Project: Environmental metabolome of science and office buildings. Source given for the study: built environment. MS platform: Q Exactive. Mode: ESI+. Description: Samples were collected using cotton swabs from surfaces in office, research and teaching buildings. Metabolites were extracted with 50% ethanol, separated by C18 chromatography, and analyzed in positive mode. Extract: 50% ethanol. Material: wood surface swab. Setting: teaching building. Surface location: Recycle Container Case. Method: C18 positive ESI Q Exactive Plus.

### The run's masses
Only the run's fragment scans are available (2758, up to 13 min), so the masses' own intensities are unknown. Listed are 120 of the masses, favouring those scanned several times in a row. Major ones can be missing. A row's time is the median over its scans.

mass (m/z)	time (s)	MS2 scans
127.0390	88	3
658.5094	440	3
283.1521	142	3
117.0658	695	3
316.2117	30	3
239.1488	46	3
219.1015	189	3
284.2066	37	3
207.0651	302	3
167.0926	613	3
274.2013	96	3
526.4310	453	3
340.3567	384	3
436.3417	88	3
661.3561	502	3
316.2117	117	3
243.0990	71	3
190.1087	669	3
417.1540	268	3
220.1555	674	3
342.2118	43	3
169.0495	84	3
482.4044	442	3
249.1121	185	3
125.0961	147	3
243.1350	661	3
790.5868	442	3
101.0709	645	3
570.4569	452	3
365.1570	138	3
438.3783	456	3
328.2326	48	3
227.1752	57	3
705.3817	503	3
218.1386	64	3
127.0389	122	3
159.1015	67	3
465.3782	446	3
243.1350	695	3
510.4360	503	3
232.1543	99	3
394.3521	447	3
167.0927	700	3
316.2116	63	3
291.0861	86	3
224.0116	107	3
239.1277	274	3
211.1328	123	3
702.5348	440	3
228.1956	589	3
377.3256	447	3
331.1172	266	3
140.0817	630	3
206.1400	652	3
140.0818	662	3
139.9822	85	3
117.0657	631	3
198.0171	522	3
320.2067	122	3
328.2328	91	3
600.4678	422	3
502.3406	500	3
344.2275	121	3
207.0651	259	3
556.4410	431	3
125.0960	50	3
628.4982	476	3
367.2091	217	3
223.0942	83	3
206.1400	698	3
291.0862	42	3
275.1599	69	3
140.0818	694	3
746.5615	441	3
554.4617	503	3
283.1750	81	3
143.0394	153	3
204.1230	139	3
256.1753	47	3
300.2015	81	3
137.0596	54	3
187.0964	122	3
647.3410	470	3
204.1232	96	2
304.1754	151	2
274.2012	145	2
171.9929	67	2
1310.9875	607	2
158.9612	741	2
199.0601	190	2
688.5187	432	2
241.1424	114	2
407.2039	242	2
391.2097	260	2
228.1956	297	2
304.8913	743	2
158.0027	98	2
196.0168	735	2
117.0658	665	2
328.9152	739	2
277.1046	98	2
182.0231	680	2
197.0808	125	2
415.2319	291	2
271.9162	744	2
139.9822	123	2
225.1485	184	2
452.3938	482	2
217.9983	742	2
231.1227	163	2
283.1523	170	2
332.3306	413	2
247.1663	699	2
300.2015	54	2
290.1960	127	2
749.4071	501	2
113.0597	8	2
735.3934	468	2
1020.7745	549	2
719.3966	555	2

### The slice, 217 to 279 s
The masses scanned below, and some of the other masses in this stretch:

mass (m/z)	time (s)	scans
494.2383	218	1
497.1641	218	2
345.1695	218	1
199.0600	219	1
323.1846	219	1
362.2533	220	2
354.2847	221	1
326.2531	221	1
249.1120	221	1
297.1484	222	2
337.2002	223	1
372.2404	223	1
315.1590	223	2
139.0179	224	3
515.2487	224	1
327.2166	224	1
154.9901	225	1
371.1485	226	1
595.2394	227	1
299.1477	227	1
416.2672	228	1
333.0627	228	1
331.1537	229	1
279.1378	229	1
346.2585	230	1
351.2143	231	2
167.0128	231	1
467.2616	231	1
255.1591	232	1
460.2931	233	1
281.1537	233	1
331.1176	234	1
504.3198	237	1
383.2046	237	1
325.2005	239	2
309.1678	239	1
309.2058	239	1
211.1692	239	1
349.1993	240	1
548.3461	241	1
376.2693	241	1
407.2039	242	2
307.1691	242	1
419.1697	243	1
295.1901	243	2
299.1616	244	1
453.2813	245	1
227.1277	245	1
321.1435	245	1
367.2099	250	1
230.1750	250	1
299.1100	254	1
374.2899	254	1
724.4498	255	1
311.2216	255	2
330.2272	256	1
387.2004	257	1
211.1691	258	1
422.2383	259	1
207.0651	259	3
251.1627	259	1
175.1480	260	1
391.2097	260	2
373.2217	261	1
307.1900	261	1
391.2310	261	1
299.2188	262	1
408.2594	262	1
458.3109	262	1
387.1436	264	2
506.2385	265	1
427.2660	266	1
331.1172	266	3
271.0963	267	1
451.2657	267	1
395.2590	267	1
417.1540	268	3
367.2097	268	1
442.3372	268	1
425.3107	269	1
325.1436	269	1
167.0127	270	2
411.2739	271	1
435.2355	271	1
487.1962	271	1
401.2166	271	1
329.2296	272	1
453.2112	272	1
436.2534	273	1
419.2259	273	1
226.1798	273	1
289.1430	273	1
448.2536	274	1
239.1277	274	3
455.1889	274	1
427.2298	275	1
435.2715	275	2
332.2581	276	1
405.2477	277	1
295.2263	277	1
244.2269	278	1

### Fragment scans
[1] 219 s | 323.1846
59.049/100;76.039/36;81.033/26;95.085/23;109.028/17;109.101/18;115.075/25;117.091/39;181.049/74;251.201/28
Ion formula probably C18H27O5+. This scan alone may not settle the call. Estimated probability 0.85.
Peak formulas, by exact mass: 251.201 = C16H27O2+ loss of C2O3; 181.049 = C9H9O4+ loss of C9H18O; 117.091 = C6H13O2+; 115.075 = C6H11O2+; 109.101 = C8H13+; 109.028 = C6H5O2+; 95.085 = C7H11+; 81.033 = C5H5O+; 59.049 = C3H7O+

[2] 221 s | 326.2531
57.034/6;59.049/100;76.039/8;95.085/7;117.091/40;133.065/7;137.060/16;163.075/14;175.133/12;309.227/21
[M+NH4]+ of C15H32O6; probably PPG (5), CC(O)COC(C)COC(C)COC(C)COC(C)CO or a near isomer. Estimated probability 0.74. Class: Organooxygen compounds.
Structure candidates for C15H32O6 [M+NH4]+, most likely first: PPG (5), CC(O)COC(C)COC(C)COC(C)COC(C)CO 0.27; OCCCOCCCOCCCOCCCOCCCO 0.15; not listed 0.58
Peak formulas, by exact mass: 309.227 = C15H33O6+ loss of NH3; 175.133 = C9H19O3+; 137.060 = C8H9O2+; 133.065 = C9H9O+; 117.091 = C6H13O2+; 95.085 = C7H11+; 59.049 = C3H7O+; 57.034 = C3H5O+

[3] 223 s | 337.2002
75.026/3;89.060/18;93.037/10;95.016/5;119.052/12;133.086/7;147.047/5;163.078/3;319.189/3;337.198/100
Mass differences fit H2O to 319.189. By mass alone: 133.086 C6H13O3+, 89.060 C4H9O2+. Commonly read as 133.086 (polyethylene glycol unit), 89.060 (polyethylene glycol unit), though other structures fit.

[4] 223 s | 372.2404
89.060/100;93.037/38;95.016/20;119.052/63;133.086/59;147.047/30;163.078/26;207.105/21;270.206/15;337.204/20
Mass differences fit H2O + NH3 to 337.204. By mass alone: 133.086 C6H13O3+, 89.060 C4H9O2+. Commonly read as 133.086 (polyethylene glycol unit), 89.060 (polyethylene glycol unit), though other structures fit.

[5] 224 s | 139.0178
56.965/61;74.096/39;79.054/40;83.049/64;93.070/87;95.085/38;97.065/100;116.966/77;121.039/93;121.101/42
Unknown.

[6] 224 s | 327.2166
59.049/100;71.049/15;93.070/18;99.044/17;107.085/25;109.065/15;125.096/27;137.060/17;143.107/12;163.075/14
Ion C18H31O5+, likely [M+H]+ of C18H30O5; structure open. Estimated probability 0.84.
Peak formulas, by exact mass: 163.075 = C10H11O2+; 143.107 = C8H15O2+ loss of C10H16O3; 137.060 = C8H9O2+ loss of C10H22O3; 125.096 = C8H13O+; 109.065 = C7H9O+; 107.085 = C8H11+; 99.044 = C5H7O2+; 93.070 = C7H9+; 71.049 = C4H7O+; 59.049 = C3H7O+

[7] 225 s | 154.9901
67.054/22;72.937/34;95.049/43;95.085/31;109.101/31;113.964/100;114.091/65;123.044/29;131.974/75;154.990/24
Likely iron adduct ion: FeC4H7N2O+. This scan alone may not settle the call. Estimated probability 0.87.

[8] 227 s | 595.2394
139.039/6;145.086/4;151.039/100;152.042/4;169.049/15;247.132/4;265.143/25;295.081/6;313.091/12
Ion formula probably C29H39O13+. Estimated probability 0.81.
Peak formulas, by exact mass: 313.091 = C14H17O8+; 295.081 = C14H15O7+; 265.143 = C15H21O4+; 247.132 = C15H19O3+; 169.049 = C8H9O4+; 151.039 = C8H7O3+; 145.086 = C7H13O3+; 139.039 = C7H7O3+

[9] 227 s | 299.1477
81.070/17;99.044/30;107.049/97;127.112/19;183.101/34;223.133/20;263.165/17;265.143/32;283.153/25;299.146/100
Tentatively the lipid MG 10:1;O2 (C13H24O6, [M+Na]+). This ion alone may not settle the call. Estimated probability 0.51.
Peak formulas, by exact mass: 299.146 = precursor; 223.133 = C13H19O3+; 183.101 = C10H15O3+; 127.112 = C8H15O+ loss of C5H9NaO5; 107.049 = C7H7O+; 99.044 = C5H7O2+; 81.070 = C6H9+

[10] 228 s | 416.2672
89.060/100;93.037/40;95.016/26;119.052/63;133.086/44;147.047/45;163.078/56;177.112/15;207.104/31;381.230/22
Mass differences fit H2O + NH3 to 381.230. By mass alone: 133.086 C6H13O3+, 89.060 C4H9O2+. Commonly read as 133.086 (polyethylene glycol unit), 89.060 (polyethylene glycol unit), though other structures fit.

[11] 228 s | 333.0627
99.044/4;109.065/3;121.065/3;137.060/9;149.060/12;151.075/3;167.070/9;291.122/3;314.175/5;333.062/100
Likely Sulfadimethoxine, COc1cc(NS(=O)(=O)c2ccc(N)cc2)nc(OC)n1 (C12H14N4O4S, [M+Na]+). Estimated probability 0.73. Class: Benzene and substituted derivatives. This ion alone may not settle the call.
Peak formulas, by exact mass: 333.062 = precursor; 167.070 = C9H11O3+ loss of C3H3N4NaOS; 151.075 = C9H11O2+ loss of C3H3N4NaO2S; 149.060 = C9H9O2+ loss of C3H5N4NaO2S; 137.060 = C8H9O2+ loss of C4H5N4NaO2S; 121.065 = C8H9O+; 109.065 = C7H9O+; 99.044 = C5H7O2+

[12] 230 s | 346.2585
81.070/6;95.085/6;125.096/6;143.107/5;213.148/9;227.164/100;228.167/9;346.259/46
Ion C18H36NO5+, likely [M+NH4]+ of C18H32O5; structure open. Estimated probability 0.86.
Peak formulas, by exact mass: 346.259 = precursor; 227.164 = C13H23O3+ loss of C5H13NO2; 213.148 = C12H21O3+ loss of C6H15NO2; 143.107 = C8H15O2+; 125.096 = C8H13O+; 95.085 = C7H11+; 81.070 = C6H9+

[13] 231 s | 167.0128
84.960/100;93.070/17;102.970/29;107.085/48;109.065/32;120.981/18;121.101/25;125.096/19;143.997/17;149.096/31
Likely calcium adduct ion: CaC5H7N2O2+. Estimated probability 0.54.

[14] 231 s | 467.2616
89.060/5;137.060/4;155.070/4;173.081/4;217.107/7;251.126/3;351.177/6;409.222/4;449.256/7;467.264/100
By mass alone: 155.070 C8H11O3+, 89.060 C4H9O2+. Commonly read as 89.060 (polyethylene glycol unit), though other structures fit.

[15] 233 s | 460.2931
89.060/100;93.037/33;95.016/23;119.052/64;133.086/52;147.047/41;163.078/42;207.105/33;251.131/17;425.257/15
Mass differences fit H2O + NH3 to 425.257. By mass alone: 133.086 C6H13O3+, 89.060 C4H9O2+. Commonly read as 133.086 (polyethylene glycol unit), 89.060 (polyethylene glycol unit), though other structures fit.

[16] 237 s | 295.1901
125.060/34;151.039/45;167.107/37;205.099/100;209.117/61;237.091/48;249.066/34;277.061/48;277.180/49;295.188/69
Ion C17H27O4+, likely [M+H]+ of C17H26O4; structure open. Estimated probability 0.77.
Peak formulas, by exact mass: 295.188 = precursor; 277.180 = C17H25O3+ loss of H2O; 209.117 = C12H17O3+ loss of C5H10O; 167.107 = C10H15O2+ loss of C7H12O2; 151.039 = C8H7O3+ loss of C9H20O; 125.060 = C7H9O2+ loss of C10H18O2

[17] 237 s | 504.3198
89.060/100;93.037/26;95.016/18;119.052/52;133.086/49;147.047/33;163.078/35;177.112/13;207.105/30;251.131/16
By mass alone: 133.086 C6H13O3+, 89.060 C4H9O2+. Commonly read as 133.086 (polyethylene glycol unit), 89.060 (polyethylene glycol unit), though other structures fit.

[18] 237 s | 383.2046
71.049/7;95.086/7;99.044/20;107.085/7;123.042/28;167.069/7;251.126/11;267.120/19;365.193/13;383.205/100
Ion formula probably C18H32NaO7+. This ion alone may not settle the call. Estimated probability 0.77.
Peak formulas, by exact mass: 383.205 = precursor; 365.193 = C18H30NaO6+ loss of H2O; 267.120 = C12H20NaO5+ loss of C6H12O2; 251.126 = C12H20NaO4+ loss of C6H12O3; 167.069 = C7H12NaO3+; 123.042 = C5H8NaO2+; 107.085 = C8H11+; 99.044 = C5H7O2+; 95.086 = C7H11+; 71.049 = C4H7O+

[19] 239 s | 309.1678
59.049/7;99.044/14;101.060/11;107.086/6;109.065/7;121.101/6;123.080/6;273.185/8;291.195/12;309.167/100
By mass alone: 123.080 C8H11O+, 121.101 C9H13+, 109.065 C7H9O+, 107.086 C8H11+, 101.060 C5H9O2+, 99.044 C5H7O2+, 59.049 C3H7O+.

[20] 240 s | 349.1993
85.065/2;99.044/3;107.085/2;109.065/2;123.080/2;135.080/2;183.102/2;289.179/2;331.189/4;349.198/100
Mass differences fit H2O to 331.189, C2H4O2 to 289.179. Tentative formulas, best first: C20H29O5+, score 0.84. Under C20H29O5+: fragments: 331.189 C20H27O4+, 289.179 C18H25O3+, 183.102 C10H15O3+, 135.080 C9H11O+, 123.080 C8H11O+, 109.065 C7H9O+, 107.085 C8H11+, 99.044 C5H7O2+, 85.065 C5H9O+.

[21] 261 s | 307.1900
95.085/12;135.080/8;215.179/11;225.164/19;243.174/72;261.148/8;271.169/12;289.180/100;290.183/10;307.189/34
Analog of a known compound (C=CC1(C)CC(O)C2(CCC3C(C)(C(=O)O)CCCC3(C)C2=O)C1); mass difference -28.0313, -C2H4. That gives C18H26O4 ([M+H]+). The formula is firmer than the structure.
Peak formulas, by exact mass: 307.189 = precursor; 289.180 = C18H25O3+ loss of H2O; 271.169 = C18H23O2+ loss of 2 H2O; 243.174 = C17H23O+ loss of CH2O2 + H2O; 225.164 = C17H21+; 215.179 = C16H23+ loss of C2H4O4; 135.080 = C9H11O+ loss of C9H16O3; 95.085 = C7H11+

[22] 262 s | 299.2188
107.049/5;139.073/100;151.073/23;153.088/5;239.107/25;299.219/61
Ion C13H27N6O2+, likely [M+H]+ of C13H26N6O2; structure open. Estimated probability 0.94. Class: Triazines.
Structure candidates for C13H26N6O2 [M+H]+, most likely first: 2-N,4-N-bis(butoxymethyl)-1,3,5-triazine-2,4,6-triamine, CCCCOCNc1nc(N)nc(NCOCCCC)n1 0.42; 2-N,2-N-bis(butoxymethyl)-1,3,5-triazine-2,4,6-triamine, CCCCOCN(COCCCC)c1nc(N)nc(N)n1 0.22; not listed 0.36
Peak formulas, by exact mass: 299.219 = precursor; 107.049 = C7H7O+ loss of C6H20N6O

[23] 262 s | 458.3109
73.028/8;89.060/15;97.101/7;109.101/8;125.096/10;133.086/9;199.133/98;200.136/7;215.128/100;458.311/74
Tentative formulas, best first: C24H44NO7+, score 0.73. Under C24H44NO7+: fragment formulas: 215.128 C11H19O4+, 199.133 C11H19O3+, 125.096 C8H13O+, 109.101 C8H13+, 97.101 C7H13+, 73.028 C3H5O2+.

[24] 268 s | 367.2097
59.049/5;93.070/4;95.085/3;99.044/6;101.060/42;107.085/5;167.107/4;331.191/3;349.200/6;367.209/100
Ion formula probably C18H32NaO6+. This scan alone may not settle the call. Estimated probability 0.69.
Peak formulas, by exact mass: 367.209 = precursor; 349.200 = C18H30NaO5+ loss of H2O; 167.107 = C10H15O2+; 107.085 = C8H11+; 101.060 = C5H9O2+; 99.044 = C5H7O2+; 95.085 = C7H11+; 93.070 = C7H9+; 59.049 = C3H7O+

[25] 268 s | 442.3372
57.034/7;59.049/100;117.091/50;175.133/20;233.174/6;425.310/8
Likely PPG (7), CC(O)COC(C)COC(C)COC(C)COC(C)COC(C)COC(C)CO (C21H44O8, [M+NH4]+). Estimated probability 0.86. Class: Organooxygen compounds.
Structure candidates for C21H44O8 [M+NH4]+, most likely first: PPG (7), CC(O)COC(C)COC(C)COC(C)COC(C)COC(C)COC(C)CO 0.86; CC(O)COCC(C)OCC(C)OCC(C)OCC(C)OCC(C)OCC(C)O 0.03; not listed 0.11
Peak formulas, by exact mass: 425.310 = C21H45O8+ loss of NH3; 233.174 = C12H25O4+; 175.133 = C9H19O3+; 117.091 = C6H13O2+; 59.049 = C3H7O+; 57.034 = C3H5O+

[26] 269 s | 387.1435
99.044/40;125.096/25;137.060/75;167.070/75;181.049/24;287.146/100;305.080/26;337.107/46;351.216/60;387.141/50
Ion formula probably C21H23O7+. Estimated probability 0.88.
Peak formulas, by exact mass: 387.141 = precursor; 337.107 = C20H17O5+; 305.080 = C19H13O4+; 181.049 = C9H9O4+; 167.070 = C9H11O3+; 137.060 = C8H9O2+; 125.096 = C8H13O+; 99.044 = C5H7O2+

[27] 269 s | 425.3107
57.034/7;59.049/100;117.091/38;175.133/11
Appears at about the same time as scan 25, and the two masses fit one molecule, C21H44O8, as [M+NH4]+ there and [M+H]+ here. PPG (7), C21H44O8, [M+H]+, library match (level 2). SMILES C(C)(COC(C)COC(C)COC(C)COC(C)COC(C)CO)OCC(C)O. Class: Organic oxygen compounds / Organooxygen compounds.
Peak formulas, by exact mass: 175.133 = C9H19O3+; 117.091 = C6H13O2+; 59.049 = C3H7O+; 57.034 = C3H5O+

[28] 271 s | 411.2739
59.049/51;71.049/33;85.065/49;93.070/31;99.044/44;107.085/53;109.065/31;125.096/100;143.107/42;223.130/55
Ion C23H39O6+, likely [M+H]+ of C23H38O6; structure open. Estimated probability 0.90.
Peak formulas, by exact mass: 143.107 = C8H15O2+; 125.096 = C8H13O+; 109.065 = C7H9O+; 107.085 = C8H11+; 99.044 = C5H7O2+; 93.070 = C7H9+; 85.065 = C5H9O+; 71.049 = C4H7O+; 59.049 = C3H7O+

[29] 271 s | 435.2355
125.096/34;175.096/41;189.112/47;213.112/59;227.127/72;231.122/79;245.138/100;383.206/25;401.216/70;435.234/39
Ion formula probably C22H36NaO7+. This ion alone may not settle the call. Estimated probability 0.53.
Peak formulas, by exact mass: 435.234 = precursor; 383.206 = C20H31O7+ loss of C2H5Na; 245.138 = C12H21O5+ loss of C10H15NaO2; 231.122 = C11H19O5+; 227.127 = C12H19O4+; 213.112 = C11H17O4+; 189.112 = C9H17O4+; 175.096 = C8H15O4+; 125.096 = C8H13O+

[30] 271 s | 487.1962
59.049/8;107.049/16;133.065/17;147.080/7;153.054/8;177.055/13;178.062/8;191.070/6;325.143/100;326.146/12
Mass differences fit C6H10O5 to 325.143. Tentative formulas, best first: C26H31O9+, score 0.90. Under C26H31O9+: fragment formulas: 325.143 C20H21O4+, 191.070 C11H11O3+, 177.055 C10H9O3+, 153.054 C8H9O3+, 147.080 C10H11O+, 133.065 C9H9O+, 107.049 C7H7O+, 59.049 C3H7O+. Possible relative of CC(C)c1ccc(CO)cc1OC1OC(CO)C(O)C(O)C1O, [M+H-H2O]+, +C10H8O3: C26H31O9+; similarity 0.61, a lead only.

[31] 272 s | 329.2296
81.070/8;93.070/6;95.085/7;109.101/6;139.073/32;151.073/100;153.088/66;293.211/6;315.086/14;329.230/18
By mass alone: 109.101 C8H13+, 95.085 C7H11+, 93.070 C7H9+, 81.070 C6H9+. Tentative formulas, best first: C16H34NaO5+, score 0.09.

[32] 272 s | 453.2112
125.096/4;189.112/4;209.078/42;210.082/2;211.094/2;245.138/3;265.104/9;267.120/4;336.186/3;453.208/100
Ion formula probably C21H34NaO9+. This scan alone may not settle the call. Estimated probability 0.53.
Peak formulas, by exact mass: 453.208 = precursor; 267.120 = C12H20NaO5+ loss of C9H14O4; 265.104 = C12H18NaO5+ loss of C9H16O4; 245.138 = C12H21O5+; 211.094 = C9H16NaO4+; 209.078 = C9H14NaO4+; 189.112 = C9H17O4+; 125.096 = C8H13O+

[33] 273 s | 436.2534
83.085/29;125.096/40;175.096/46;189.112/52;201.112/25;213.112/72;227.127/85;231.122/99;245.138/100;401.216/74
Ion formula probably C20H38NO9+.
Peak formulas, by exact mass: 401.216 = C20H33O8+ loss of H2O + NH3; 245.138 = C12H21O5+ loss of C8H17NO4; 231.122 = C11H19O5+; 227.127 = C12H19O4+; 213.112 = C11H17O4+; 201.112 = C10H17O4+; 189.112 = C9H17O4+; 175.096 = C8H15O4+; 125.096 = C8H13O+; 83.085 = C6H11+

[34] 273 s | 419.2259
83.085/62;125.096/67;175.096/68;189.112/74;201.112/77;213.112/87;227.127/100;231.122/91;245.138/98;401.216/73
Ion formula probably C20H35O9+.
Peak formulas, by exact mass: 401.216 = C20H33O8+ loss of H2O; 245.138 = C12H21O5+ loss of C8H14O4; 231.122 = C11H19O5+ loss of C9H16O4; 227.127 = C12H19O4+ loss of C8H16O5; 213.112 = C11H17O4+; 201.112 = C10H17O4+; 189.112 = C9H17O4+; 175.096 = C8H15O4+; 125.096 = C8H13O+; 83.085 = C6H11+

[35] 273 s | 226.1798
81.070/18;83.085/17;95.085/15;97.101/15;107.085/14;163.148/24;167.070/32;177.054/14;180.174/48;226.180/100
Ion formula probably C13H24NO2+. Estimated probability 0.81.
Peak formulas, by exact mass: 226.180 = precursor; 180.174 = C12H22N+ loss of CH2O2; 163.148 = C12H19+ loss of CH5NO2; 107.085 = C8H11+ loss of C5H13NO2; 97.101 = C7H13+ loss of C6H11NO2; 95.085 = C7H11+ loss of C6H13NO2; 83.085 = C6H11+ loss of C7H13NO2; 81.070 = C6H9+ loss of C7H15NO2

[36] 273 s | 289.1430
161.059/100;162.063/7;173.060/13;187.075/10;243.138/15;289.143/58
Ion formula C17H21O4+; adduct and structure open. Estimated probability 1.00. Class: Prenol lipids.
Peak formulas, by exact mass: 289.143 = precursor; 243.138 = C16H19O2+ loss of CH2O2; 187.075 = C12H11O2+ loss of C5H10O2; 173.060 = C11H9O2+ loss of C6H12O2; 161.059 = C10H9O2+ loss of C7H12O2

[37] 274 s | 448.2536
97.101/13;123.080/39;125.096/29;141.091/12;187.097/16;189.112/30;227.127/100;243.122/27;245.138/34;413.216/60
Ion formula probably C21H38NO9+.
Peak formulas, by exact mass: 413.216 = C21H33O8+ loss of H2O + NH3; 245.138 = C12H21O5+; 243.122 = C12H19O5+; 227.127 = C12H19O4+; 189.112 = C9H17O4+; 187.097 = C9H15O4+; 141.091 = C8H13O2+; 125.096 = C8H13O+; 123.080 = C8H11O+; 97.101 = C7H13+

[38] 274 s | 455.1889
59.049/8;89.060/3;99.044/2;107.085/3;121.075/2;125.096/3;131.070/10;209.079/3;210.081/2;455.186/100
By mass alone: 131.070 C6H11O3+, 125.096 C8H13O+, 107.085 C8H11+, 99.044 C5H7O2+, 89.060 C4H9O2+, 59.049 C3H7O+. Commonly read as 89.060 (polyethylene glycol unit), though other structures fit. Tentative formulas, best first: C20H32NaO10+, score 0.25.

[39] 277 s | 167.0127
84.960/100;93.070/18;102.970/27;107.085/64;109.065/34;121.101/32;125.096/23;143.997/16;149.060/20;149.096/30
Reads as inorganic or metal-containing ion. This scan alone may not settle the call. Estimated probability 0.78.

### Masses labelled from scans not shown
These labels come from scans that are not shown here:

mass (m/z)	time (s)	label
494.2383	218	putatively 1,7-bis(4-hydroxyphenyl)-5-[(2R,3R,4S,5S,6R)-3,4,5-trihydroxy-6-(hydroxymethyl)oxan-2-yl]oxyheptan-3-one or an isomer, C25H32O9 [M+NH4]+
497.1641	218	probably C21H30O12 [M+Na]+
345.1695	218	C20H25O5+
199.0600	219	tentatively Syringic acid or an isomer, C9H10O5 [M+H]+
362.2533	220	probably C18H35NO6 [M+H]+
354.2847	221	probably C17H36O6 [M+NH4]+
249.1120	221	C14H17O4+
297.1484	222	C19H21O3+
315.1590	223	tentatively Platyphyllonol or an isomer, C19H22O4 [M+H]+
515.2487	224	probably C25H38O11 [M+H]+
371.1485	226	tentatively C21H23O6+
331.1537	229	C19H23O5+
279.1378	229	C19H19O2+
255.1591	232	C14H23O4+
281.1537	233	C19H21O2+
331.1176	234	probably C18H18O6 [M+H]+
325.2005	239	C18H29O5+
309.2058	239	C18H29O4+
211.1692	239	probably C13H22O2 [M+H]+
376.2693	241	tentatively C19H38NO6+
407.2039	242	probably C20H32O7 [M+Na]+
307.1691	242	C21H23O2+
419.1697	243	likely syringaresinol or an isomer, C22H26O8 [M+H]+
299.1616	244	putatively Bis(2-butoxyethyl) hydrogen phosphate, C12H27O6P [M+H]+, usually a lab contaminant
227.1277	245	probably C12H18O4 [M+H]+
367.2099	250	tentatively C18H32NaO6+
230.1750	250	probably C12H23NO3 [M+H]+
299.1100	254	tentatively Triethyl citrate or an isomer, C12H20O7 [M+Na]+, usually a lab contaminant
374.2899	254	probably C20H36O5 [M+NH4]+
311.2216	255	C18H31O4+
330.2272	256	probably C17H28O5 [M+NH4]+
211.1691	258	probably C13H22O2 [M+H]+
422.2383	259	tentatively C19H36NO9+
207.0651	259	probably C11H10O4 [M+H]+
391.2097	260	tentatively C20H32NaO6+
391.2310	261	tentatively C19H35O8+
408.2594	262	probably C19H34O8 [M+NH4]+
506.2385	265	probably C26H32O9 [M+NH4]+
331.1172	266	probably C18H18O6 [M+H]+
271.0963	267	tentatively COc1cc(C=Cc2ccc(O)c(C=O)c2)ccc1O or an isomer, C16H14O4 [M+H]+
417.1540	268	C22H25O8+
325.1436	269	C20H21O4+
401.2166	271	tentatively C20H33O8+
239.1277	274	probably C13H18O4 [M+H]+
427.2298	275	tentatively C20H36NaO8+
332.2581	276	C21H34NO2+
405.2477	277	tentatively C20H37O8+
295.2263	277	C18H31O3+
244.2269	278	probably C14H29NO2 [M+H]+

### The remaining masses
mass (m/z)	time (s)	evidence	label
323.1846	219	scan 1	tentatively C18H27O5+
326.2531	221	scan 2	likely PPG (5) or an isomer, C15H32O6 [M+NH4]+, usually a lab contaminant
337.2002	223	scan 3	no label
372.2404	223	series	likely an ethoxylated polymer, in a series 44.026 Da apart in neutral mass
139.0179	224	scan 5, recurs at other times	no label (perhaps background, or a peak's tail)
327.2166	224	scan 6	probably C18H30O5 [M+H]+
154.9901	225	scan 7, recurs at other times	probably an iron adduct ion (perhaps background, or a peak's tail)
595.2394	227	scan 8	tentatively C29H39O13+
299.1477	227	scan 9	tentatively MG 10:1;O2, C13H24O6 [M+Na]+
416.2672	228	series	likely an ethoxylated polymer, in a series 44.026 Da apart in neutral mass
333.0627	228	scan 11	likely Sulfadimethoxine, C12H14N4O4S [M+Na]+, often an added standard
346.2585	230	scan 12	probably C18H32O5 [M+NH4]+
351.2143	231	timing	probably [M+Na]+ of the molecule that gives 346.2585 (C18H32O5)
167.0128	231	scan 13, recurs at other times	probably a calcium adduct ion (perhaps background, or a peak's tail)
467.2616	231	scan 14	no label
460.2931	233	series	likely an ethoxylated polymer, in a series 44.026 Da apart in neutral mass
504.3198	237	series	likely an ethoxylated polymer, in a series 44.026 Da apart in neutral mass
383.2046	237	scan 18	tentatively C18H32NaO7+
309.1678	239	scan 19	no label
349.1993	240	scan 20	no label
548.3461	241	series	likely an ethoxylated polymer, in a series 44.026 Da apart in neutral mass
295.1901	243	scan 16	probably C17H26O4 [M+H]+
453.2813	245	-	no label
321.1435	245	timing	probably [M+Na]+ of the molecule that gives 299.1616 (putatively Bis(2-butoxyethyl) hydrogen phosphate), usually a lab contaminant
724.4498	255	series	likely an ethoxylated polymer, in a series 44.026 Da apart in neutral mass
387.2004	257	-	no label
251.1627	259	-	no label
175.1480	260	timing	probably [M+H-2H2O]+ of the molecule that gives 211.1691 (C13H22O2)
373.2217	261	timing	probably [M+H-H2O]+ of the molecule that gives 408.2594 (C19H34O8)
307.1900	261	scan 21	probably C18H26O4 [M+H]+
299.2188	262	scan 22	probably C13H26N6O2 [M+H]+
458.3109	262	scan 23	no label
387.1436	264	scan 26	tentatively C21H23O7+
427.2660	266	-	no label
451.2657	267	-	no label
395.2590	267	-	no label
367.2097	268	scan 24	tentatively C18H32NaO6+
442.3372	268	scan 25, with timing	probably [M+NH4]+ of the molecule that gives 425.3107 (putatively PPG (7)), usually a lab contaminant
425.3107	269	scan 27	putatively PPG (7), C21H44O8 [M+H]+, usually a lab contaminant
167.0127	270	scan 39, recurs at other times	probably an inorganic or metal-containing ion (perhaps background, or a peak's tail)
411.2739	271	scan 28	probably C23H38O6 [M+H]+
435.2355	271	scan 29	tentatively C22H36NaO7+
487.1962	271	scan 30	no label
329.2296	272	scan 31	no label
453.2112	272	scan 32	tentatively C21H34NaO9+
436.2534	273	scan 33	tentatively C20H38NO9+
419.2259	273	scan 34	tentatively C20H35O9+
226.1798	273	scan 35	tentatively C13H24NO2+
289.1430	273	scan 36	C17H21O4+
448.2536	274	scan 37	tentatively C21H38NO9+
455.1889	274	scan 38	no label
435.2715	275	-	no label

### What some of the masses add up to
- At 230 s, 2 masses probably come from one molecule, C18H32O5: 346.2585 [M+NH4]+ and 351.2143 [M+Na]+.
- At 244 s, 2 masses probably come from one molecule, putatively Bis(2-butoxyethyl) hydrogen phosphate (C12H27O6P), usually a lab contaminant: 299.1616 [M+H]+ and 321.1435 [M+Na]+.
- At 258 s, 2 masses probably come from one molecule, C13H22O2: 211.1691 [M+H]+ and 175.1480 [M+H-2H2O]+.
- At 262 s, 2 masses probably come from one molecule, C19H34O8: 408.2594 [M+NH4]+ and 373.2217 [M+H-H2O]+.
- At 269 s, 2 masses probably come from one molecule, putatively PPG (7) (C21H44O8), usually a lab contaminant: 425.3107 [M+H]+ and 442.3372 [M+NH4]+.